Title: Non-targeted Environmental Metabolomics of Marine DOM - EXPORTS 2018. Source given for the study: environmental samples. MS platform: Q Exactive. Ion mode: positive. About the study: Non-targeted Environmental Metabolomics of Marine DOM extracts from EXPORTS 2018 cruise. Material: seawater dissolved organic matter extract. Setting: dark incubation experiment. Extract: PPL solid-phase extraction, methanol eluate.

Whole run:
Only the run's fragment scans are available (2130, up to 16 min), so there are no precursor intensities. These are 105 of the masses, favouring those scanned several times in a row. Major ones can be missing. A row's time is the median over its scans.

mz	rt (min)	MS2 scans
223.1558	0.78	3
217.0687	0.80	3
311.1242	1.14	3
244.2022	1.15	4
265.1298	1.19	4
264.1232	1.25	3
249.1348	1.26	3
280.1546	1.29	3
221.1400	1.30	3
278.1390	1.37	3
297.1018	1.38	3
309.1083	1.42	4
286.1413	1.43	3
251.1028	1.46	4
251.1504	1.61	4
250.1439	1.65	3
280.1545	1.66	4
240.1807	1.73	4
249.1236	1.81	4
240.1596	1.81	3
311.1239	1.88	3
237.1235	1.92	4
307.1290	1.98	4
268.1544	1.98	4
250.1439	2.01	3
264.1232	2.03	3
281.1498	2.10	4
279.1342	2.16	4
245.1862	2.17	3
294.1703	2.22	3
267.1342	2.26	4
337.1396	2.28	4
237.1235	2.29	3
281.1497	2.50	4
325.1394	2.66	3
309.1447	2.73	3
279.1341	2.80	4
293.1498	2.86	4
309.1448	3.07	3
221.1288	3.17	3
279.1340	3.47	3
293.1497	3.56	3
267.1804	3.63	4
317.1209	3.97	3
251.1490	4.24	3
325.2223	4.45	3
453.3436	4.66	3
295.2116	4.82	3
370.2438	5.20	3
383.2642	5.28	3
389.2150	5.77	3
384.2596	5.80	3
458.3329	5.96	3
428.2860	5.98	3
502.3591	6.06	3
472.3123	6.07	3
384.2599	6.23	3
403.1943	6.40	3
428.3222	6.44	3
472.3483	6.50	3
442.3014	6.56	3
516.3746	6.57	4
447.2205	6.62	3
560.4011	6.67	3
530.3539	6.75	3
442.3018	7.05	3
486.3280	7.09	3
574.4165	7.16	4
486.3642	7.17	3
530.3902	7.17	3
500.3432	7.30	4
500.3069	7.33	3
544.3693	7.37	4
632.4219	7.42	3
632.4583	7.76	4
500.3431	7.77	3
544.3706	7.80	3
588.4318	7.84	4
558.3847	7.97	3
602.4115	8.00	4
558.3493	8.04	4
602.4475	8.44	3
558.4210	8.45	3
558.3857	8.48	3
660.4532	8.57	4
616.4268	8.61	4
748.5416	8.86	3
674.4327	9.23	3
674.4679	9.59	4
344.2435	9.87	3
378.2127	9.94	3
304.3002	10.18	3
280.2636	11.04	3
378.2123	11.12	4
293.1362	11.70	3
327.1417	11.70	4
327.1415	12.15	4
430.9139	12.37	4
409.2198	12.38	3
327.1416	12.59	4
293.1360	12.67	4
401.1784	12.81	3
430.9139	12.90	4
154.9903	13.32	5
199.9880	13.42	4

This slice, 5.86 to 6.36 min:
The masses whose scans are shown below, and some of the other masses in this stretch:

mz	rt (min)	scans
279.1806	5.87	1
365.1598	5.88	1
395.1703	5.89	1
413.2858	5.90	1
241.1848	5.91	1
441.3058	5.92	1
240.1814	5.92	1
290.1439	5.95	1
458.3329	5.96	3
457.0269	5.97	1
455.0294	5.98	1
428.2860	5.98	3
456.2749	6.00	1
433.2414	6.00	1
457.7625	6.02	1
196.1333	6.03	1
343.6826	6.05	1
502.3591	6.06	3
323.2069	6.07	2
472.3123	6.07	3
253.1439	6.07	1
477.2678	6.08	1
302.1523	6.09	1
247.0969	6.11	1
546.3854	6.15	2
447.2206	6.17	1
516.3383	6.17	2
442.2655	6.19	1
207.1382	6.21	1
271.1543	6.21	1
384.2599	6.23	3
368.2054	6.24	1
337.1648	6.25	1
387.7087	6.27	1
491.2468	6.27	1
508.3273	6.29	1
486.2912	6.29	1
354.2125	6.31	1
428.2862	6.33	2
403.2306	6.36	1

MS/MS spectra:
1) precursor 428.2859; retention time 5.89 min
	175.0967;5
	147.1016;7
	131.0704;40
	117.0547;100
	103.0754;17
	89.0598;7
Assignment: Likely formula C19H38O9 ([M+NH4]+, ion C19H42NO9+). Class: Carboxylic acids and derivatives.
Peak assignments: 175.0967 C8H15O4+; 147.1016 C7H15O3+; 131.0704 C6H11O3+; 117.0547 C5H9O3+; 103.0754 C5H11O2+; 89.0598 C4H9O2+

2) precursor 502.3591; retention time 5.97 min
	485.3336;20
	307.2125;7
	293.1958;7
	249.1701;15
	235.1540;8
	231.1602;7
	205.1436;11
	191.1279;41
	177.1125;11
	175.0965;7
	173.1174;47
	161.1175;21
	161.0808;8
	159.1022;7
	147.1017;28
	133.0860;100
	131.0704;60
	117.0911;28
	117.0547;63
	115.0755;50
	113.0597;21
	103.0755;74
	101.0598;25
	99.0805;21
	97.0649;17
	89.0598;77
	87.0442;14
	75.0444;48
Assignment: Likely formula C23H48O10 ([M+NH4]+, ion C23H52NO10+). Class: Organooxygen compounds.
Peak assignments: 485.3336 C23H49O10+ loss of NH3; 249.1701 C12H25O5+; 235.1540 C11H23O5+; 231.1602 C12H23O4+; 205.1436 C10H21O4+; 191.1279 C9H19O4+; 177.1125 C8H17O4+; 175.0965 C8H15O4+; 173.1174 C9H17O3+; 161.1175 C8H17O3+; 161.0808 C7H13O4+; 159.1022 C8H15O3+; 147.1017 C7H15O3+; 133.0860 C6H13O3+; 131.0704 C6H11O3+; 117.0911 C6H13O2+; 117.0547 C5H9O3+; 115.0755 C6H11O2+; 113.0597 C6H9O2+; 103.0755 C5H11O2+; 101.0598 C5H9O2+; 99.0805 C6H11O+; 97.0649 C6H9O+; 89.0598 C4H9O2+; 87.0442 C4H7O2+; 75.0444 C3H7O2+

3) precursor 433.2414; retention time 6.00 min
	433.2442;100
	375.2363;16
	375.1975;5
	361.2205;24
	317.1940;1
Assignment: Appears at about the same time as scan 1, and the two masses fit one molecule, C19H38O9, as [M+NH4]+ there and [M+Na]+ here. Without that clue: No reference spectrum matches. Formula candidates: C19H38NaO9+ 0.25.

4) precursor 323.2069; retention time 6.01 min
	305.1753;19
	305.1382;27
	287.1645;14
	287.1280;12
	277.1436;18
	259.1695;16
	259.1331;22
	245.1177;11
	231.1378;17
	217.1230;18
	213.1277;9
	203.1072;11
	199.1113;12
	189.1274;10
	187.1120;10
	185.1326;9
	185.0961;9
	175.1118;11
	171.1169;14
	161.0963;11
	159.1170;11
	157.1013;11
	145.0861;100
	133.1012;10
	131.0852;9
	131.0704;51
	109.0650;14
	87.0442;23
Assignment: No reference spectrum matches. Formula candidates: C15H31O7+ 0.13. By mass alone: 145.0861 C7H13O3+, 131.0704 C6H11O3+, 109.0650 C7H9O+, 87.0442 C4H7O2+.

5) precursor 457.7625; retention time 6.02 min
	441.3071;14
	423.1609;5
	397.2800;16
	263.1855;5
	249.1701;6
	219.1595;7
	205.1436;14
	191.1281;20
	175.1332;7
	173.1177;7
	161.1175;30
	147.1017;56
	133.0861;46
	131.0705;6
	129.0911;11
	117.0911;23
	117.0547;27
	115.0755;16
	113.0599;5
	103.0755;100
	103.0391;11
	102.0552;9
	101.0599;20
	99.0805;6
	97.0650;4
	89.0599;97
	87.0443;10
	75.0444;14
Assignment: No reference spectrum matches. Formula: undetermined. By mass alone: 173.1177 C9H17O3+, 161.1175 C8H17O3+, 147.1017 C7H15O3+, 133.0861 C6H13O3+, 131.0705 C6H11O3+, 129.0911 C7H13O2+, 117.0911 C6H13O2+, 117.0547 C5H9O3+, 115.0755 C6H11O2+, 113.0599 C6H9O2+, 103.0755 C5H11O2+, 103.0391 C4H7O3+, 102.0552 C4H8NO2+, 101.0599 C5H9O2+, 99.0805 C6H11O+, 89.0599 C4H9O2+, 87.0443 C4H7O2+, 75.0444 C3H7O2+.

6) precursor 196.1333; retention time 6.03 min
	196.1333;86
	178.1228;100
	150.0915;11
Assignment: The ion is C11H18NO2+.
Peak assignments: 196.1333 C11H18NO2+ precursor; 178.1228 C11H16NO+ loss of H2O; 150.0915 C9H12NO+ loss of C2H6O

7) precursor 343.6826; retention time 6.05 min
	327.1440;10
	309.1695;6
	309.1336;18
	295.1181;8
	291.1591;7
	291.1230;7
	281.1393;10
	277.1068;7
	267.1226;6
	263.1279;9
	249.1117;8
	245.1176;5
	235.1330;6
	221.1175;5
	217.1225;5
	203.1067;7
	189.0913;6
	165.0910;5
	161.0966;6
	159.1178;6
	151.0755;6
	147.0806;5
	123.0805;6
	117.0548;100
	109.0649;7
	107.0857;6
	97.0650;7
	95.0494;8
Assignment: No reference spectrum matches. Formula: undetermined. By mass alone: 123.0805 C8H11O+, 117.0548 C5H9O3+, 109.0649 C7H9O+, 107.0857 C8H11+, 97.0650 C6H9O+, 95.0494 C6H7O+.

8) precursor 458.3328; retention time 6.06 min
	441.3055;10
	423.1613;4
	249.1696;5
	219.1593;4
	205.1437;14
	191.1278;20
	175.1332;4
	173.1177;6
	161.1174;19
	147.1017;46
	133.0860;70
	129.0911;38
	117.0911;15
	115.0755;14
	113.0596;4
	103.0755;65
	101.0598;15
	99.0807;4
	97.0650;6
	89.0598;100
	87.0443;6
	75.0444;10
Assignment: Likely formula C21H44O9 ([M+NH4]+, ion C21H48NO9+). Class: Organooxygen compounds.
Peak assignments: 441.3055 C21H45O9+ loss of NH3; 249.1696 C12H25O5+; 219.1593 C11H23O4+; 205.1437 C10H21O4+; 191.1278 C9H19O4+; 175.1332 C9H19O3+; 173.1177 C9H17O3+; 161.1174 C8H17O3+; 147.1017 C7H15O3+; 133.0860 C6H13O3+; 129.0911 C7H13O2+; 117.0911 C6H13O2+; 115.0755 C6H11O2+; 113.0596 C6H9O2+; 103.0755 C5H11O2+; 101.0598 C5H9O2+; 99.0807 C6H11O+; 97.0650 C6H9O+; 89.0598 C4H9O2+; 87.0443 C4H7O2+; 75.0444 C3H7O2+

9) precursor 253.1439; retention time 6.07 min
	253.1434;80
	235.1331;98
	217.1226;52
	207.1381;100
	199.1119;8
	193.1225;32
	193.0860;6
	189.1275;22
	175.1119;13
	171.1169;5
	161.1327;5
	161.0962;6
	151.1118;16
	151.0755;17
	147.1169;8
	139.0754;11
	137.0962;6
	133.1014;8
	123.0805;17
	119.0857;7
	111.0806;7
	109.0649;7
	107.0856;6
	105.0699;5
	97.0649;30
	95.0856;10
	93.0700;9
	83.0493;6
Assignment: Likely formula C14H20O4 ([M+H]+, ion C14H21O4+).
Peak assignments: 253.1434 C14H21O4+ precursor; 235.1331 C14H19O3+ loss of H2O; 217.1226 C14H17O2+ loss of 2 H2O; 207.1381 C13H19O2+ loss of CH2O2; 199.1119 C14H15O+ loss of 3 H2O; 193.1225 C12H17O2+ loss of C2H4O2; 193.0860 C11H13O3+ loss of C3H8O; 189.1275 C13H17O+ loss of CH2O2 + H2O; 175.1119 C12H15O+ loss of C2H6O3; 171.1169 C13H15+; 161.1327 C12H17+ loss of C2H4O4; 161.0962 C11H13O+ loss of C3H8O3; 151.1118 C10H15O+ loss of C4H6O3; 151.0755 C9H11O2+ loss of C5H10O2; 147.1169 C11H15+ loss of C3H6O4; 139.0754 C8H11O2+ loss of C6H10O2; 137.0962 C9H13O+ loss of C5H8O3; 133.1014 C10H13+ loss of C4H8O4; 123.0805 C8H11O+ loss of C6H10O3; 119.0857 C9H11+ loss of C5H10O4; 111.0806 C7H11O+ loss of C7H10O3; 109.0649 C7H9O+ loss of C7H12O3; 107.0856 C8H11+ loss of C6H10O4; 105.0699 C8H9+ loss of C6H12O4; 97.0649 C6H9O+ loss of C8H12O3; 95.0856 C7H11+ loss of C7H10O4; 93.0700 C7H9+ loss of C7H12O4; 83.0493 C5H7O+ loss of C9H14O3

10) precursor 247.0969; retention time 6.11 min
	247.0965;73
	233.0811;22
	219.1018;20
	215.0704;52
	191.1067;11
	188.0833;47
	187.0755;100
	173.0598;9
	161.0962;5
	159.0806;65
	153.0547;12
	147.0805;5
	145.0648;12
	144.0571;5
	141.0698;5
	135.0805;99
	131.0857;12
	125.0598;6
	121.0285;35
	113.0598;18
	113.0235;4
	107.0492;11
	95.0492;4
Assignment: The ion is C14H15O4+.
Peak assignments: 247.0965 C14H15O4+ precursor; 233.0811 C13H13O4+ loss of CH2; 219.1018 C13H15O3+ loss of CO; 215.0704 C13H11O3+ loss of CH4O; 191.1067 C12H15O2+ loss of C2O2; 188.0833 C12H12O2+•; 187.0755 C12H11O2+ loss of C2H4O2; 173.0598 C11H9O2+ loss of C3H6O2; 161.0962 C11H13O+ loss of C3H2O3; 159.0806 C11H11O+ loss of C3H4O3; 153.0547 C8H9O3+ loss of C6H6O; 147.0805 C10H11O+ loss of C4H4O3; 145.0648 C10H9O+ loss of C4H6O3; 141.0698 C11H9+ loss of C3H6O4; 135.0805 C9H11O+ loss of C5H4O3; 131.0857 C10H11+ loss of C4H4O4; 125.0598 C7H9O2+ loss of C7H6O2; 121.0285 C7H5O2+ loss of C7H10O2; 113.0598 C6H9O2+ loss of C8H6O2; 113.0235 C5H5O3+ loss of C9H10O; 107.0492 C7H7O+ loss of C7H8O3; 95.0492 C6H7O+ loss of C8H8O3

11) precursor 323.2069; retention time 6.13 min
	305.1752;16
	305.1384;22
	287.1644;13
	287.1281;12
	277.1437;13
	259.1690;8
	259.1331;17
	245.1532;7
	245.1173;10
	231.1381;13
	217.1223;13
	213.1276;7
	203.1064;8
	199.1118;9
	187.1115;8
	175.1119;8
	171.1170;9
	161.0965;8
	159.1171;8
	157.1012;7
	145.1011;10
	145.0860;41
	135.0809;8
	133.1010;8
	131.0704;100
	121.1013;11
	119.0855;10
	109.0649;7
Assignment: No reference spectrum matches. Formula candidates: C15H31O7+ 0.14. By mass alone: 145.0860 C7H13O3+, 131.0704 C6H11O3+, 121.1013 C9H13+, 119.0855 C9H11+, 109.0649 C7H9O+.

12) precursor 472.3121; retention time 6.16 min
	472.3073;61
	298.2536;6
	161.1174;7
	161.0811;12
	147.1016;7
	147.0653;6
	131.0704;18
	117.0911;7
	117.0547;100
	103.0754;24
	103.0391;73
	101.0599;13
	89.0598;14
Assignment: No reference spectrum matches. Formula candidates: C21H46NO10+ 0.70. Under C21H46NO10+: fragment formulas: 161.1174 C8H17O3+, 161.0811 C7H13O4+, 147.1016 C7H15O3+, 147.0653 C6H11O4+, 131.0704 C6H11O3+, 117.0911 C6H13O2+, 117.0547 C5H9O3+, 103.0754 C5H11O2+, 103.0391 C4H7O3+, 101.0599 C5H9O2+, 89.0598 C4H9O2+.

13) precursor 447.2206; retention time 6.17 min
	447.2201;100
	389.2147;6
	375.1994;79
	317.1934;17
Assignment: Likely formula C19H36O10 ([M+Na]+, ion C19H36NaO10+). Class: Carboxylic acids and derivatives.
Peak assignments: 447.2201 C19H36NaO10+ precursor; 389.2147 C17H34NaO8+ loss of C2H2O2; 375.1994 C16H32NaO8+ loss of C3H4O2; 317.1934 C14H30NaO6+ loss of C5H6O4
Chance of each structure for C19H36O10 [M+Na]+: C=COCCOCCOCCOCCOCCOCCOCCOCCC(=O)O: 0.28; none of these: 0.72

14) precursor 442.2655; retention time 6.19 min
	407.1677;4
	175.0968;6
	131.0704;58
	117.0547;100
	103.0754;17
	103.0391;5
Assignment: Elutes with scan 13, and together they fit one molecule, C19H36O10, as [M+Na]+ there and [M+NH4]+ here. So this ion is probably C19H40NO10+.
Peak assignments: 175.0968 C8H15O4+; 131.0704 C6H11O3+; 117.0547 C5H9O3+; 103.0754 C5H11O2+; 103.0391 C4H7O3+

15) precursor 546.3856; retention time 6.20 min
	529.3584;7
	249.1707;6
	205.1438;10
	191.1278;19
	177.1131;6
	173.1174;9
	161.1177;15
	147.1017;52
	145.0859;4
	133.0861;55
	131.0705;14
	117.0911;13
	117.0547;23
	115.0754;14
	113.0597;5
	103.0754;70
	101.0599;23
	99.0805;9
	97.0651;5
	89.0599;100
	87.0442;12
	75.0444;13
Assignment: Likely formula C25H52O11 ([M+NH4]+, ion C25H56NO11+). Class: Organooxygen compounds.
Peak assignments: 529.3584 C25H53O11+ loss of NH3; 249.1707 C12H25O5+; 205.1438 C10H21O4+; 191.1278 C9H19O4+; 177.1131 C8H17O4+; 173.1174 C9H17O3+; 161.1177 C8H17O3+; 147.1017 C7H15O3+; 145.0859 C7H13O3+; 133.0861 C6H13O3+; 131.0705 C6H11O3+; 117.0911 C6H13O2+; 117.0547 C5H9O3+; 115.0754 C6H11O2+; 113.0597 C6H9O2+; 103.0754 C5H11O2+; 101.0599 C5H9O2+; 99.0805 C6H11O+; 97.0651 C6H9O+; 89.0599 C4H9O2+; 87.0442 C4H7O2+; 75.0444 C3H7O2+

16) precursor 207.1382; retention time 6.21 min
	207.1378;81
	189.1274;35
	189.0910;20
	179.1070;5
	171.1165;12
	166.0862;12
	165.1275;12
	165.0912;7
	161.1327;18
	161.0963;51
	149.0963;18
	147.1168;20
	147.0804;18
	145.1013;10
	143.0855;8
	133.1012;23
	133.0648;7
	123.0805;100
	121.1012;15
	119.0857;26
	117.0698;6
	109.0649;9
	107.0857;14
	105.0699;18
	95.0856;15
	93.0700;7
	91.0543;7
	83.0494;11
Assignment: The ion is C13H19O2+.
Peak assignments: 207.1378 C13H19O2+ precursor; 189.1274 C13H17O+ loss of H2O; 179.1070 C11H15O2+ loss of C2H4; 171.1165 C13H15+ loss of 2 H2O; 165.1275 C11H17O+ loss of C2H2O; 165.0912 C10H13O2+ loss of C3H6; 161.1327 C12H17+ loss of CH2O2; 161.0963 C11H13O+ loss of C2H6O; 149.0963 C10H13O+ loss of C3H6O; 147.1168 C11H15+ loss of C2H4O2; 147.0804 C10H11O+ loss of C3H8O; 145.1013 C11H13+ loss of C2H6O2; 143.0855 C11H11+; 133.1012 C10H13+ loss of C3H6O2; 133.0648 C9H9O+ loss of C4H10O; 123.0805 C8H11O+ loss of C5H8O; 121.1012 C9H13+ loss of C4H6O2; 119.0857 C9H11+ loss of C4H8O2; 117.0698 C9H9+ loss of C4H10O2; 109.0649 C7H9O+ loss of C6H10O; 107.0857 C8H11+ loss of C5H8O2; 105.0699 C8H9+ loss of C5H10O2; 95.0856 C7H11+ loss of C6H8O2; 93.0700 C7H9+ loss of C6H10O2; 91.0543 C7H7+ loss of C6H12O2; 83.0494 C5H7O+ loss of C8H12O
Chance of each structure for C13H18O2 [M+H]+: 4-Oxo-b-ionone, CC(=O)C=CC1=C(C)C(=O)CCC1(C)C: 0.05; 3,5,5-trimethyl-4-[(E)-3-oxobut-1-enyl]cyclohex-2-en-1-one, CC(=O)C=CC1C(C)=CC(=O)CC1(C)C: 0.05; CC1=CCC2(O1)C(C)=CC(=O)CC2(C)C: 0.05; none of these: 0.85

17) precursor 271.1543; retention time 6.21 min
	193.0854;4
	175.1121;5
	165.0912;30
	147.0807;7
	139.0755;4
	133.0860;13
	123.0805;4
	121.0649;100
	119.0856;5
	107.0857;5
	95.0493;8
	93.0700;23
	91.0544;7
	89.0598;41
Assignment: The ion is C14H23O5+. Class: Phenol ethers.
Peak assignments: 193.0854 C11H13O3+; 175.1121 C12H15O+; 165.0912 C10H13O2+ loss of C4H10O3; 147.0807 C10H11O+; 139.0755 C8H11O2+ loss of C6H12O3; 133.0860 C6H13O3+ loss of C8H10O2; 123.0805 C8H11O+ loss of C6H12O4; 121.0649 C8H9O+ loss of C6H14O4; 119.0856 C9H11+ loss of C5H12O5; 107.0857 C8H11+ loss of C6H12O5; 95.0493 C6H7O+ loss of C8H16O4; 93.0700 C7H9+ loss of C7H14O5; 91.0544 C7H7+ loss of C7H16O5; 89.0598 C4H9O2+ loss of C10H14O3

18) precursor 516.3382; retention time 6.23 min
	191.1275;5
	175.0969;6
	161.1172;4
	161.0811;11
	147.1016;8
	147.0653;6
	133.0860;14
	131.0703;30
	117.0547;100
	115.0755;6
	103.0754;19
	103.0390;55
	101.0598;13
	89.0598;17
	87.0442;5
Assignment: Likely formula C23H46O11 ([M+NH4]+, ion C23H50NO11+).
Peak assignments: 191.1275 C9H19O4+; 175.0969 C8H15O4+; 161.1172 C8H17O3+; 161.0811 C7H13O4+; 147.1016 C7H15O3+; 147.0653 C6H11O4+; 133.0860 C6H13O3+; 131.0703 C6H11O3+; 117.0547 C5H9O3+; 115.0755 C6H11O2+; 103.0754 C5H11O2+; 103.0390 C4H7O3+; 101.0598 C5H9O2+; 89.0598 C4H9O2+; 87.0442 C4H7O2+

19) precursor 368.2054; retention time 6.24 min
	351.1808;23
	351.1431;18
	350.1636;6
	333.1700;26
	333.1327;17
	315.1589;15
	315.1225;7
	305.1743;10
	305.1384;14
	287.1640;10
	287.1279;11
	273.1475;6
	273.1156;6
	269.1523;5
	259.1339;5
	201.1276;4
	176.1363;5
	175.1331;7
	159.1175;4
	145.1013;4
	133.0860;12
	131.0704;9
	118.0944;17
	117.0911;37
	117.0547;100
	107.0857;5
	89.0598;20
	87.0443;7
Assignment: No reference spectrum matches. Formula: undetermined. By mass alone: 133.0860 C6H13O3+, 131.0704 C6H11O3+, 117.0911 C6H13O2+, 117.0547 C5H9O3+, 107.0857 C8H11+, 89.0598 C4H9O2+, 87.0443 C4H7O2+.

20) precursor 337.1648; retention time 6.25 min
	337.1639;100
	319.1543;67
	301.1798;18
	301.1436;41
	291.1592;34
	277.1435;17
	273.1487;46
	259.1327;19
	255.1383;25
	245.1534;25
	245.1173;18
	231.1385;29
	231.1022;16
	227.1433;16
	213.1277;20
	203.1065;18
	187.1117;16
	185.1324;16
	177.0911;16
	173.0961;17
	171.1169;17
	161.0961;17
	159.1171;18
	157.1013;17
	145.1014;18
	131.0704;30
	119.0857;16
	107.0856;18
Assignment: The ion is C18H25O6+.
Peak assignments: 337.1639 C18H25O6+ precursor; 319.1543 C18H23O5+ loss of H2O; 301.1436 C18H21O4+ loss of 2 H2O; 291.1592 C17H23O4+ loss of CH2O2; 277.1435 C16H21O4+ loss of C2H4O2; 273.1487 C17H21O3+ loss of CH2O2 + H2O; 259.1327 C16H19O3+ loss of C2H6O3; 255.1383 C17H19O2+; 245.1534 C16H21O2+ loss of C2H4O4; 245.1173 C15H17O3+ loss of C3H8O3; 231.1385 C15H19O2+ loss of C3H6O4; 231.1022 C14H15O3+ loss of C4H10O3; 227.1433 C16H19O+ loss of C2H6O5; 213.1277 C15H17O+ loss of C3H8O5; 203.1065 C13H15O2+ loss of C5H10O4; 187.1117 C13H15O+ loss of C5H10O5; 185.1324 C14H17+ loss of C4H8O6; 177.0911 C11H13O2+ loss of C7H12O4; 173.0961 C12H13O+ loss of C6H12O5; 171.1169 C13H15+ loss of C5H10O6; 161.0961 C11H13O+ loss of C7H12O5; 159.1171 C12H15+ loss of C6H10O6; 157.1013 C12H13+ loss of C6H12O6; 145.1014 C11H13+ loss of C7H12O6; 131.0704 C6H11O3+; 119.0857 C9H11+; 107.0856 C8H11+

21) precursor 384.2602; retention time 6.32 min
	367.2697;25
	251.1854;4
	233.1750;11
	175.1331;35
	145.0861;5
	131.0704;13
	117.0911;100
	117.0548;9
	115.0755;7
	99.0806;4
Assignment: Likely formula C17H34O8 ([M+NH4]+, ion C17H38NO8+). A better scan would help confirm this.
Peak assignments: 251.1854 C12H27O5+ loss of C5H11NO3; 233.1750 C12H25O4+ loss of C5H13NO4; 175.1331 C9H19O3+; 145.0861 C7H13O3+; 131.0704 C6H11O3+; 117.0911 C6H13O2+; 117.0548 C5H9O3+; 115.0755 C6H11O2+; 99.0806 C6H11O+

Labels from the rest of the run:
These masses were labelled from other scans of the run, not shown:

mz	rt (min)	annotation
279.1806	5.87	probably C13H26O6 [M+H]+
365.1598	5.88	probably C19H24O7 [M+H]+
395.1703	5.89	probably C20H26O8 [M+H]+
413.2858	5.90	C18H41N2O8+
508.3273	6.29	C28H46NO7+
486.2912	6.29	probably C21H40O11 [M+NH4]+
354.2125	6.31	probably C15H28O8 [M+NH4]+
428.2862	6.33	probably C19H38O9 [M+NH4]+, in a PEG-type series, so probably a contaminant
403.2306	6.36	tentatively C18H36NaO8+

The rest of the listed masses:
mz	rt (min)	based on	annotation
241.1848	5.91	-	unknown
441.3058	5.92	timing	probably [M+H]+ of the molecule that gives 458.3329 (C21H44O9), in a PEG-type series, so probably a contaminant
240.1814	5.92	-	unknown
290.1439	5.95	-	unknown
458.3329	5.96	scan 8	probably C21H44O9 [M+NH4]+, in a PEG-type series, so probably a contaminant
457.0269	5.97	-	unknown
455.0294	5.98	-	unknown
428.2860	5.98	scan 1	probably C19H38O9 [M+NH4]+, in a PEG-type series, so probably a contaminant
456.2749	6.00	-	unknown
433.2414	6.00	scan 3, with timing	probably [M+Na]+ of the molecule that gives 428.2860 (C19H38O9), in a PEG-type series, so probably a contaminant
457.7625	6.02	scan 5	unknown
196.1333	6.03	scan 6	C11H18NO2+
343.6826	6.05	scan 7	unknown
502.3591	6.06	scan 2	probably C23H48O10 [M+NH4]+, in a PEG-type series, so probably a contaminant
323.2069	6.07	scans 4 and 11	unknown
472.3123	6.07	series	probably an ethoxylated polymer, one of a series with steps of C2H4O
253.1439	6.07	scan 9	probably C14H20O4 [M+H]+
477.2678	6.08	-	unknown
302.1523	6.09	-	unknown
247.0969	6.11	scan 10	C14H15O4+
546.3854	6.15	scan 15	probably C25H52O11 [M+NH4]+, in a PEG-type series, so probably a contaminant
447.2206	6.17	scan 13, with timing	probably [M+Na]+ of the molecule that gives 442.2655 (C19H36O10)
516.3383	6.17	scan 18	probably C23H46O11 [M+NH4]+, in a PEG-type series, so probably a contaminant
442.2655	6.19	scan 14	probably C19H36O10 [M+NH4]+
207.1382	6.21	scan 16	C13H19O2+
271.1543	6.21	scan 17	C14H23O5+
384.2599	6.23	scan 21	probably C17H34O8 [M+NH4]+, in a PEG-type series, so probably a contaminant
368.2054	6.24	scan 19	unknown
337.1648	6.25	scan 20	C18H25O6+
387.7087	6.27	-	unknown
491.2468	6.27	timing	probably [M+Na]+ of the molecule that gives 486.2912 (C21H40O11)

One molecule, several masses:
- At 5.96 min, 2 masses probably come from one molecule, C21H44O9, in a PEG-type series, so probably a contaminant: 458.3329 [M+NH4]+ and 441.3058 [M+H]+.
- At 5.98 min, 2 masses probably come from one molecule, C19H38O9, in a PEG-type series, so probably a contaminant: 428.2860 [M+NH4]+ and 433.2414 [M+Na]+.
- At 6.19 min, 2 masses probably come from one molecule, C19H36O10: 442.2655 [M+NH4]+ and 447.2206 [M+Na]+.
- At 6.29 min, 2 masses probably come from one molecule, C21H40O11: 486.2912 [M+NH4]+ and 491.2468 [M+Na]+.